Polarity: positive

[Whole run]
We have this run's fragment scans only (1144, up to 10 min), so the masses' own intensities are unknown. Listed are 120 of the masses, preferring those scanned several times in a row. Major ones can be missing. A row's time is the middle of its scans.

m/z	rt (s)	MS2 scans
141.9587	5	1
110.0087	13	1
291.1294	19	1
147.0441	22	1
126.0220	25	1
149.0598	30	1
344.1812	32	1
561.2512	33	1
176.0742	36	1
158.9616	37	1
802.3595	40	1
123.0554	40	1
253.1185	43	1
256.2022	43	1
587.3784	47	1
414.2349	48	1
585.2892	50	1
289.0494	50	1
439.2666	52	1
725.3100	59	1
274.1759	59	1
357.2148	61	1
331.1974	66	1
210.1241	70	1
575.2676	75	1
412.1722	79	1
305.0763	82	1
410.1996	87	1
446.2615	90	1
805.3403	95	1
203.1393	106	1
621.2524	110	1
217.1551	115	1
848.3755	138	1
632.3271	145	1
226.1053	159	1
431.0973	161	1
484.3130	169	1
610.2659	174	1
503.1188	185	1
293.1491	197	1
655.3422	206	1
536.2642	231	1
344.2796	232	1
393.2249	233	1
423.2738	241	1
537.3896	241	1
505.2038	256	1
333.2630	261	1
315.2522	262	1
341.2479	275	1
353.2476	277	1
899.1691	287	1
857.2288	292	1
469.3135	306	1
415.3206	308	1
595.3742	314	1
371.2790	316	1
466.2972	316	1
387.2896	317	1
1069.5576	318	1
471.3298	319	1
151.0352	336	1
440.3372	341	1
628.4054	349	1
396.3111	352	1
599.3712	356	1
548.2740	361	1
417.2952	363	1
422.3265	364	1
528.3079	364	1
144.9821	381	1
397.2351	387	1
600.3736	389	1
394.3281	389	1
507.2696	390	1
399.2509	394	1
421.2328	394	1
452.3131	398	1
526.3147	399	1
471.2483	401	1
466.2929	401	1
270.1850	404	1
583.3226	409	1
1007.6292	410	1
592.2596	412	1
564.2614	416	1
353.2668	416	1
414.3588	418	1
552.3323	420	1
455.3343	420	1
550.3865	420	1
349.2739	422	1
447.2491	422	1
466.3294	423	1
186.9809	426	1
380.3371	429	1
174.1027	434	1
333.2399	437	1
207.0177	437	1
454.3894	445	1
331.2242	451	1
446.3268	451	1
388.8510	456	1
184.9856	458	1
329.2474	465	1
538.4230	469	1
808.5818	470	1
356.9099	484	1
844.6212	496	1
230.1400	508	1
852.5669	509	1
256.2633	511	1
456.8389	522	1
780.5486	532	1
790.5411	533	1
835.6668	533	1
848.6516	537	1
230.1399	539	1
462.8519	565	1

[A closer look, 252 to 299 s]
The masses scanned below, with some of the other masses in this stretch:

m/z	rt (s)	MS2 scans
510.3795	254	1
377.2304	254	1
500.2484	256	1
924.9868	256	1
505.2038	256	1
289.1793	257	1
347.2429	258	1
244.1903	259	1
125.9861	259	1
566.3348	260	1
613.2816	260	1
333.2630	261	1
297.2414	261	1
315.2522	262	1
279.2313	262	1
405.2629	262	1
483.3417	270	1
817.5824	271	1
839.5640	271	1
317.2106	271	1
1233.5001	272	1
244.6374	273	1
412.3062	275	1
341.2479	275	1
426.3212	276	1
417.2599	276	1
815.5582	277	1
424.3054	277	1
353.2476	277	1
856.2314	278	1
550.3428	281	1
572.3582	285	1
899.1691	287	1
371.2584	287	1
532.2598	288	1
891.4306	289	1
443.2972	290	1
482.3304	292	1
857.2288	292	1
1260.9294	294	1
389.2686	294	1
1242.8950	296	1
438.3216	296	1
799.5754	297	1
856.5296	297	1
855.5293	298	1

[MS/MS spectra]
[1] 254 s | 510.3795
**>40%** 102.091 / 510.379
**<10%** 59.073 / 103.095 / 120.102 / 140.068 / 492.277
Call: Candidate ion formulas, none certain: C29H52NO6+, score 0.51. Assuming C29H52NO6+: fragments: 120.102 C5H14NO2+, 102.091 C5H12NO+.

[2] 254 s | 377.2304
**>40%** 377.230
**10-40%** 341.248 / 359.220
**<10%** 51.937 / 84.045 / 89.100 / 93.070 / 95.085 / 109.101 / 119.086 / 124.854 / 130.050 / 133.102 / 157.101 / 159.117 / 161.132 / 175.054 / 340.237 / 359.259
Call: Ion formula probably C20H34NaO5+.

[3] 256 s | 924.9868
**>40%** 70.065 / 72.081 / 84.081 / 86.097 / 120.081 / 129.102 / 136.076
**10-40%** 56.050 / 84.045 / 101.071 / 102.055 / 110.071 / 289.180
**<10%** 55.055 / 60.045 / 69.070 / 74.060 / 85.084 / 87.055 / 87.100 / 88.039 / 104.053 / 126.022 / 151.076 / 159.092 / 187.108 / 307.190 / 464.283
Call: Fragments with one fitting formula: 159.092 C10H11N2+, 136.076 C8H10NO+, 129.102 C6H13N2O+, 120.081 C8H10N+, 110.071 C5H8N3+, 102.055 C4H8NO2+, 101.071 C4H9N2O+, 88.039 C3H6NO2+, 87.055 C3H7N2O+, 86.097 C5H12N+, 84.081 C5H10N+, 84.045 C4H6NO+, 74.060 C3H8NO+, 72.081 C4H10N+, 70.065 C4H8N+, 69.070 C5H9+, 60.045 C2H6NO+, 56.050 C3H6N+, 55.055 C4H7+.

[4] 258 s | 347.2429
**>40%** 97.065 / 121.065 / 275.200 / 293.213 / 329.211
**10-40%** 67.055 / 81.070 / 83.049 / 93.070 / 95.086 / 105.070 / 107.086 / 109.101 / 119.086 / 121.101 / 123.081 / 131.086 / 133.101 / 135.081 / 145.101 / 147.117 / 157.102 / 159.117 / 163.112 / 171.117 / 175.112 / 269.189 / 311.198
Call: Composition C18H35O6+; not identified further. This scan alone may not settle the call. Confidence 0.97.
Peaks: m/z 67.055 C5H7+; m/z 81.070 C6H9+; m/z 83.049 C5H7O+; m/z 93.070 C7H9+; m/z 95.086 C7H11+; m/z 97.065 C6H9O+; m/z 105.070 C8H9+; m/z 107.086 C8H11+; m/z 109.101 C8H13+; m/z 119.086 C9H11+; m/z 121.065 C8H9O+; m/z 121.101 C9H13+; m/z 123.081 C8H11O+; m/z 131.086 C10H11+; m/z 133.101 C10H13+; m/z 135.081 C9H11O+; m/z 145.101 C11H13+; m/z 147.117 C11H15+; m/z 157.102 C12H13+; m/z 159.117 C12H15+; m/z 163.112 C11H15O+; m/z 171.117 C13H15+; m/z 175.112 C12H15O+; m/z 275.200 C18H27O2+

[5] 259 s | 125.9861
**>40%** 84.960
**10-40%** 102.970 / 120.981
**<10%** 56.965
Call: Reads as calcium adduct ion (CaC3H4NO2+). Confidence 0.65.

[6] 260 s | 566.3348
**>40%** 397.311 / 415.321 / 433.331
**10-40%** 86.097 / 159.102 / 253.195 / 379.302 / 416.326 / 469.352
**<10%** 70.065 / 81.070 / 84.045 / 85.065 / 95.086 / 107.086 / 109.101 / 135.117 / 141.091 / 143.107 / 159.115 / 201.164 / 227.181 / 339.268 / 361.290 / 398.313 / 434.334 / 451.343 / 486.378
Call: Ion formula probably C27H52NO9S+.

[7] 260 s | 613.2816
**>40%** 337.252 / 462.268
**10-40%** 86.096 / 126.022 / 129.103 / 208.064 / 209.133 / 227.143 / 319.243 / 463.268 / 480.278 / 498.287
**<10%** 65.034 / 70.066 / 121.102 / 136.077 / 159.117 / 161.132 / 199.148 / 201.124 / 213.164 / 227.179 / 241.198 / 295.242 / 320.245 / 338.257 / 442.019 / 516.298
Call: Composition C26H49N2O10S2+; not identified further. Confidence 0.99.
Peaks: m/z 70.066 C4H8N+; m/z 86.096 C5H12N+; m/z 126.022 C2H8NO3S+; m/z 129.103 C6H13N2O+; m/z 159.117 C12H15+; m/z 199.148 C15H19+; m/z 201.124 C9H17N2O3+; m/z 208.064 C7H14NO4S+; m/z 213.164 C16H21+; m/z 227.143 C16H19O+; m/z 227.179 C17H23+

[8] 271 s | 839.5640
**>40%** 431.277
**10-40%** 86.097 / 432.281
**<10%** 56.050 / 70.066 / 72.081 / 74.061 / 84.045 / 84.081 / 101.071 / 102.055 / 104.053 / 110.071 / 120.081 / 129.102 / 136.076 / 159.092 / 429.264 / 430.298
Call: Fragments with one fitting formula: 129.102 C6H13N2O+, 86.097 C5H12N+, 84.081 C5H10N+, 72.081 C4H10N+, 70.066 C4H8N+.

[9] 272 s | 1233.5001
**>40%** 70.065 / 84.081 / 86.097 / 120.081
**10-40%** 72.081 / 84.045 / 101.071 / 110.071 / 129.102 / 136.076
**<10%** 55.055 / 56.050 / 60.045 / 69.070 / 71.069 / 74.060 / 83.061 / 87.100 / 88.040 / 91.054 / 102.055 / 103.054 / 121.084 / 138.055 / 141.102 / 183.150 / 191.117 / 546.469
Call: Fragments with one fitting formula: 136.076 C8H10NO+, 129.102 C6H13N2O+, 120.081 C8H10N+, 110.071 C5H8N3+, 102.055 C4H8NO2+, 101.071 C4H9N2O+, 86.097 C5H12N+, 84.081 C5H10N+, 84.045 C4H6NO+, 74.060 C3H8NO+, 72.081 C4H10N+, 70.065 C4H8N+, 69.070 C5H9+, 56.050 C3H6N+, 55.055 C4H7+.

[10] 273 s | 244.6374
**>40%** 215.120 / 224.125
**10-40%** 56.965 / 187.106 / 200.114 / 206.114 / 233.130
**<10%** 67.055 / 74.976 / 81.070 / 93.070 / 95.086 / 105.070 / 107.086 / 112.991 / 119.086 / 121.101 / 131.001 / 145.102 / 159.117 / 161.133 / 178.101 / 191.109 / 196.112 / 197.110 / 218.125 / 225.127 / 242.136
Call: No confident match or formula.

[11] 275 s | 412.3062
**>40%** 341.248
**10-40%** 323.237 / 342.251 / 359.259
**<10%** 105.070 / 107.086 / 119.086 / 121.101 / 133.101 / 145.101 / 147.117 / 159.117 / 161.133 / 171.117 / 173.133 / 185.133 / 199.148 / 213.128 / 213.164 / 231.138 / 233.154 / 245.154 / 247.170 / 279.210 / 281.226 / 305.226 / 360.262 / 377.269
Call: Tentatively Norcholic acid, CC(CC(=O)O)C1CCC2C3C(O)CC4CC(O)CCC4(C)C3CC(O)C12C (C23H38O5, [M+NH4]+). Confidence 0.53.
Possible structures for C23H38O5 [M+NH4]+ (probability): Norcholic acid, CC(CC(=O)O)C1CCC2C3C(O)CC4CC(O)CCC4(C)C3CC(O)C12C, p=0.53; CC(CCC(=O)O)C1CCC2C1C(O)CC1C2C(O)CC2CC(O)CCC21C, p=0.08; CC(CCC(=O)O)C1CCC2C3C(O)CC4CC(O)CCC4C3CC(O)C12C, p=0.05; Noravicholic acid, CC(CC(=O)O)C1C(O)CC2C3C(O)CC4CC(O)CCC4(C)C3CCC21C, p=0.04; CC(CCC(=O)O)C1C(O)CC2C1CCC1C2C(O)CC2CC(O)CCC21C, p=0.04; none of these, p=0.26
Peaks: m/z 159.117 C12H15+; m/z 213.128 C15H17O+; m/z 213.164 C16H21+; m/z 281.226 C21H29+; m/z 323.237 C23H31O+; m/z 341.248 C23H33O2+; m/z 359.259 C23H35O3+

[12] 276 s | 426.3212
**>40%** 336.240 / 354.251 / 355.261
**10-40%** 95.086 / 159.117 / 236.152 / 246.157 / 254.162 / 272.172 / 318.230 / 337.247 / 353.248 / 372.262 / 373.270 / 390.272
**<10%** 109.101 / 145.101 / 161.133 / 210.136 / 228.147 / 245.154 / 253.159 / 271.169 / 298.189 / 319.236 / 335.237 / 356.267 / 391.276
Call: Composition C24H44NO5+; not identified further. This scan alone may not settle the call. Much of the strong signal is not assigned to this ion.

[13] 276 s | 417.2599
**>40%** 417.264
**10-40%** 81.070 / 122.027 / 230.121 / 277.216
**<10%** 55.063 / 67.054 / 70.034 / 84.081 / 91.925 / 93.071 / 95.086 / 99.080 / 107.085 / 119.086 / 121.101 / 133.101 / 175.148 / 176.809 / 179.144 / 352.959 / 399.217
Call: Comes out with scan 11, and the two masses fit one molecule, C23H38O5, as [M+NH4]+ there and [M+Na]+ here. Without that clue: Fragments with one fitting formula: 133.101 C10H13+, 121.101 C9H13+, 119.086 C9H11+, 107.085 C8H11+, 99.080 C6H11O+, 95.086 C7H11+, 93.071 C7H9+, 84.081 C5H10N+, 81.070 C6H9+, 67.054 C5H7+.

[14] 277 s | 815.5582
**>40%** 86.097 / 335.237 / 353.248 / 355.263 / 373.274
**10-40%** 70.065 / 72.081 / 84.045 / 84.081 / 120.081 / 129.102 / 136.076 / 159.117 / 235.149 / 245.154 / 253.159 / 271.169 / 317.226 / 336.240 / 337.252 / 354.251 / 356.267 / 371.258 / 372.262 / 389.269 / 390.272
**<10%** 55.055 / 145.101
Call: Fragments with one fitting formula: 159.117 C12H15+, 145.101 C11H13+, 136.076 C8H10NO+, 129.102 C6H13N2O+, 120.081 C8H10N+, 86.097 C5H12N+, 84.081 C5H10N+, 84.045 C4H6NO+, 72.081 C4H10N+, 70.065 C4H8N+, 55.055 C4H7+.

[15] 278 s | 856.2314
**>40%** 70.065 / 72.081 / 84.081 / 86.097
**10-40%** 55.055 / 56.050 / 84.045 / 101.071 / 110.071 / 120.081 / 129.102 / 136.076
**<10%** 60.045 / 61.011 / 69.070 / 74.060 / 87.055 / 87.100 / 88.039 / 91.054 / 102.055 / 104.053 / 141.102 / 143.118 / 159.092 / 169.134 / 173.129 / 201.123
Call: Fragments with one fitting formula: 173.129 C8H17N2O2+, 159.092 C10H11N2+, 136.076 C8H10NO+, 129.102 C6H13N2O+, 120.081 C8H10N+, 110.071 C5H8N3+, 102.055 C4H8NO2+, 101.071 C4H9N2O+, 87.055 C3H7N2O+, 86.097 C5H12N+, 84.081 C5H10N+, 84.045 C4H6NO+, 74.060 C3H8NO+, 72.081 C4H10N+, 70.065 C4H8N+, 69.070 C5H9+, 56.050 C3H6N+, 55.055 C4H7+.

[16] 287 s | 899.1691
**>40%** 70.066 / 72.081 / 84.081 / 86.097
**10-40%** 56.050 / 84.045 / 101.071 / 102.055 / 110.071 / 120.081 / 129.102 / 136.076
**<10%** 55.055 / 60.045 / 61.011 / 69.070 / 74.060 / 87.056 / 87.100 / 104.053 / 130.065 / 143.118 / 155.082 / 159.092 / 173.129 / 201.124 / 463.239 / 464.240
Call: Fragments with one fitting formula: 159.092 C10H11N2+, 136.076 C8H10NO+, 129.102 C6H13N2O+, 120.081 C8H10N+, 110.071 C5H8N3+, 102.055 C4H8NO2+, 101.071 C4H9N2O+, 87.056 C3H7N2O+, 86.097 C5H12N+, 84.081 C5H10N+, 84.045 C4H6NO+, 74.060 C3H8NO+, 72.081 C4H10N+, 70.066 C4H8N+, 69.070 C5H9+, 60.045 C2H6NO+, 56.050 C3H6N+, 55.055 C4H7+.

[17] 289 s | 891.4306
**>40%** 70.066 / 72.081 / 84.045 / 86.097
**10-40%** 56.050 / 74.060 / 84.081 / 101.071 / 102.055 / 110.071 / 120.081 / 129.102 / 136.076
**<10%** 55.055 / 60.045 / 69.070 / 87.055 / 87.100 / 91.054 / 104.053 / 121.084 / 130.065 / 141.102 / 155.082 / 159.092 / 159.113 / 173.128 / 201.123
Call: Fragments with one fitting formula: 159.113 C7H15N2O2+, 159.092 C10H11N2+, 136.076 C8H10NO+, 130.065 C9H8N+, 129.102 C6H13N2O+, 120.081 C8H10N+, 110.071 C5H8N3+, 102.055 C4H8NO2+, 101.071 C4H9N2O+, 86.097 C5H12N+, 84.081 C5H10N+, 84.045 C4H6NO+, 74.060 C3H8NO+, 72.081 C4H10N+, 70.066 C4H8N+, 69.070 C5H9+, 60.045 C2H6NO+, 56.050 C3H6N+, 55.055 C4H7+.

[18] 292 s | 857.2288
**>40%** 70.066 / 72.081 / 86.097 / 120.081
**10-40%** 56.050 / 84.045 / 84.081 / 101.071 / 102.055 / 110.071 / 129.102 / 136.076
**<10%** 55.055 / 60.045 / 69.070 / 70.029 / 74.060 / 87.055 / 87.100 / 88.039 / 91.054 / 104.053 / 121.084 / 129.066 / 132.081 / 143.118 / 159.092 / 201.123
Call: Fragments with one fitting formula: 159.092 C10H11N2+, 136.076 C8H10NO+, 129.102 C6H13N2O+, 120.081 C8H10N+, 110.071 C5H8N3+, 102.055 C4H8NO2+, 101.071 C4H9N2O+, 88.039 C3H6NO2+, 87.055 C3H7N2O+, 86.097 C5H12N+, 84.081 C5H10N+, 84.045 C4H6NO+, 74.060 C3H8NO+, 72.081 C4H10N+, 70.066 C4H8N+, 69.070 C5H9+, 60.045 C2H6NO+, 56.050 C3H6N+, 55.055 C4H7+.

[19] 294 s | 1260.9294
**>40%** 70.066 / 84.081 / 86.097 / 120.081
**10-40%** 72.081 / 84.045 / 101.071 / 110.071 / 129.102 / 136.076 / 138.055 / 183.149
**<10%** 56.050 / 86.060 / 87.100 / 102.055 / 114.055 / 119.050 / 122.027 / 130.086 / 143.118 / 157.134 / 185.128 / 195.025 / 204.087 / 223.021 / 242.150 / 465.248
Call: Fragments with one fitting formula: 157.134 C8H17N2O+, 138.055 C7H8NO2+, 136.076 C8H10NO+, 130.086 C6H12NO2+, 129.102 C6H13N2O+, 120.081 C8H10N+, 114.055 C5H8NO2+, 110.071 C5H8N3+, 101.071 C4H9N2O+, 86.097 C5H12N+, 84.081 C5H10N+, 84.045 C4H6NO+, 72.081 C4H10N+, 70.066 C4H8N+, 56.050 C3H6N+.

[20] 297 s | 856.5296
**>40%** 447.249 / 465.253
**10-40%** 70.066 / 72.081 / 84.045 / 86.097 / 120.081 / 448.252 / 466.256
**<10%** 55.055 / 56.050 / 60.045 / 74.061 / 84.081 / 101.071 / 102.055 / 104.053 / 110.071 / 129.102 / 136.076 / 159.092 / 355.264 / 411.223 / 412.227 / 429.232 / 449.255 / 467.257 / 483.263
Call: Fragments with one fitting formula: 136.076 C8H10NO+, 129.102 C6H13N2O+, 120.081 C8H10N+, 86.097 C5H12N+, 84.081 C5H10N+, 84.045 C4H6NO+, 72.081 C4H10N+, 70.066 C4H8N+.

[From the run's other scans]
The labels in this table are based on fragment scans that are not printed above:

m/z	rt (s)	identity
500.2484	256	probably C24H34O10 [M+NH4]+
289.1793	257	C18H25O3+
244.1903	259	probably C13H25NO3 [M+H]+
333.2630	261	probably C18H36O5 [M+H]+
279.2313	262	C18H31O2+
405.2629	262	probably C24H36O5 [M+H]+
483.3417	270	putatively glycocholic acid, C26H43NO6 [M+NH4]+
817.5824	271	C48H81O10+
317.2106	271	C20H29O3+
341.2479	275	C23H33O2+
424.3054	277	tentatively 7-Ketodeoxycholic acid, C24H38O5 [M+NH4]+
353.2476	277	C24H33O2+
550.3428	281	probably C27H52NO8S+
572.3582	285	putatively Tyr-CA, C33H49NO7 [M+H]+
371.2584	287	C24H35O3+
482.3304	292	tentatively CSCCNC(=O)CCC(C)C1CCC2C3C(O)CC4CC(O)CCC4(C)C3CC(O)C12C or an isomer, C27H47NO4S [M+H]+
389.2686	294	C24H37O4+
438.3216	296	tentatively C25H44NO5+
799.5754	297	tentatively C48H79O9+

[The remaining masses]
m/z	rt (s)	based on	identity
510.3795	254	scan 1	unknown
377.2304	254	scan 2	tentatively C20H34NaO5+
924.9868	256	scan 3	unknown
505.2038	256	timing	probably [M+Na]+ of the molecule that gives 500.2484 (C24H34O10)
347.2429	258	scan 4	probably C18H35O6+
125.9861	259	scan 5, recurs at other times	probably a calcium adduct ion (perhaps background, or a peak's tail)
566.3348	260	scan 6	tentatively C27H52NO9S+
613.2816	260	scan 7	C26H49N2O10S2+
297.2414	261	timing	probably [M+H-2H2O]+ of the molecule that gives 333.2630 (C18H36O5)
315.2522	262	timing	probably [M+H-H2O]+ of the molecule that gives 333.2630 (C18H36O5)
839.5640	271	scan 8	unknown
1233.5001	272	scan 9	unknown
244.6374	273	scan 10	unknown
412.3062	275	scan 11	tentatively Norcholic acid, C23H38O5 [M+NH4]+
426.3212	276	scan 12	probably C24H44NO5+ (the spectrum may be mixed)
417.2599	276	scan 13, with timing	probably [M+Na]+ of the molecule that gives 412.3062 (tentatively Norcholic acid)
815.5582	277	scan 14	unknown
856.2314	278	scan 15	unknown
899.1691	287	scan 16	unknown
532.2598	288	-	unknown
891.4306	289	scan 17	unknown
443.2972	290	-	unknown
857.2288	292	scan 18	unknown
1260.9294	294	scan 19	unknown
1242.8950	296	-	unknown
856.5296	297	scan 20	unknown
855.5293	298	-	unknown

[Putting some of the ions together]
- At 256 s, 2 masses probably come from one molecule, C24H34O10: 500.2484 [M+NH4]+ and 505.2038 [M+Na]+.
- At 261 s, 3 masses probably come from one molecule, C18H36O5: 333.2630 [M+H]+, 315.2522 [M+H-H2O]+ and 297.2414 [M+H-2H2O]+.
- At 275 s, 2 masses probably come from one molecule, tentatively Norcholic acid (C23H38O5): 412.3062 [M+NH4]+ and 417.2599 [M+Na]+.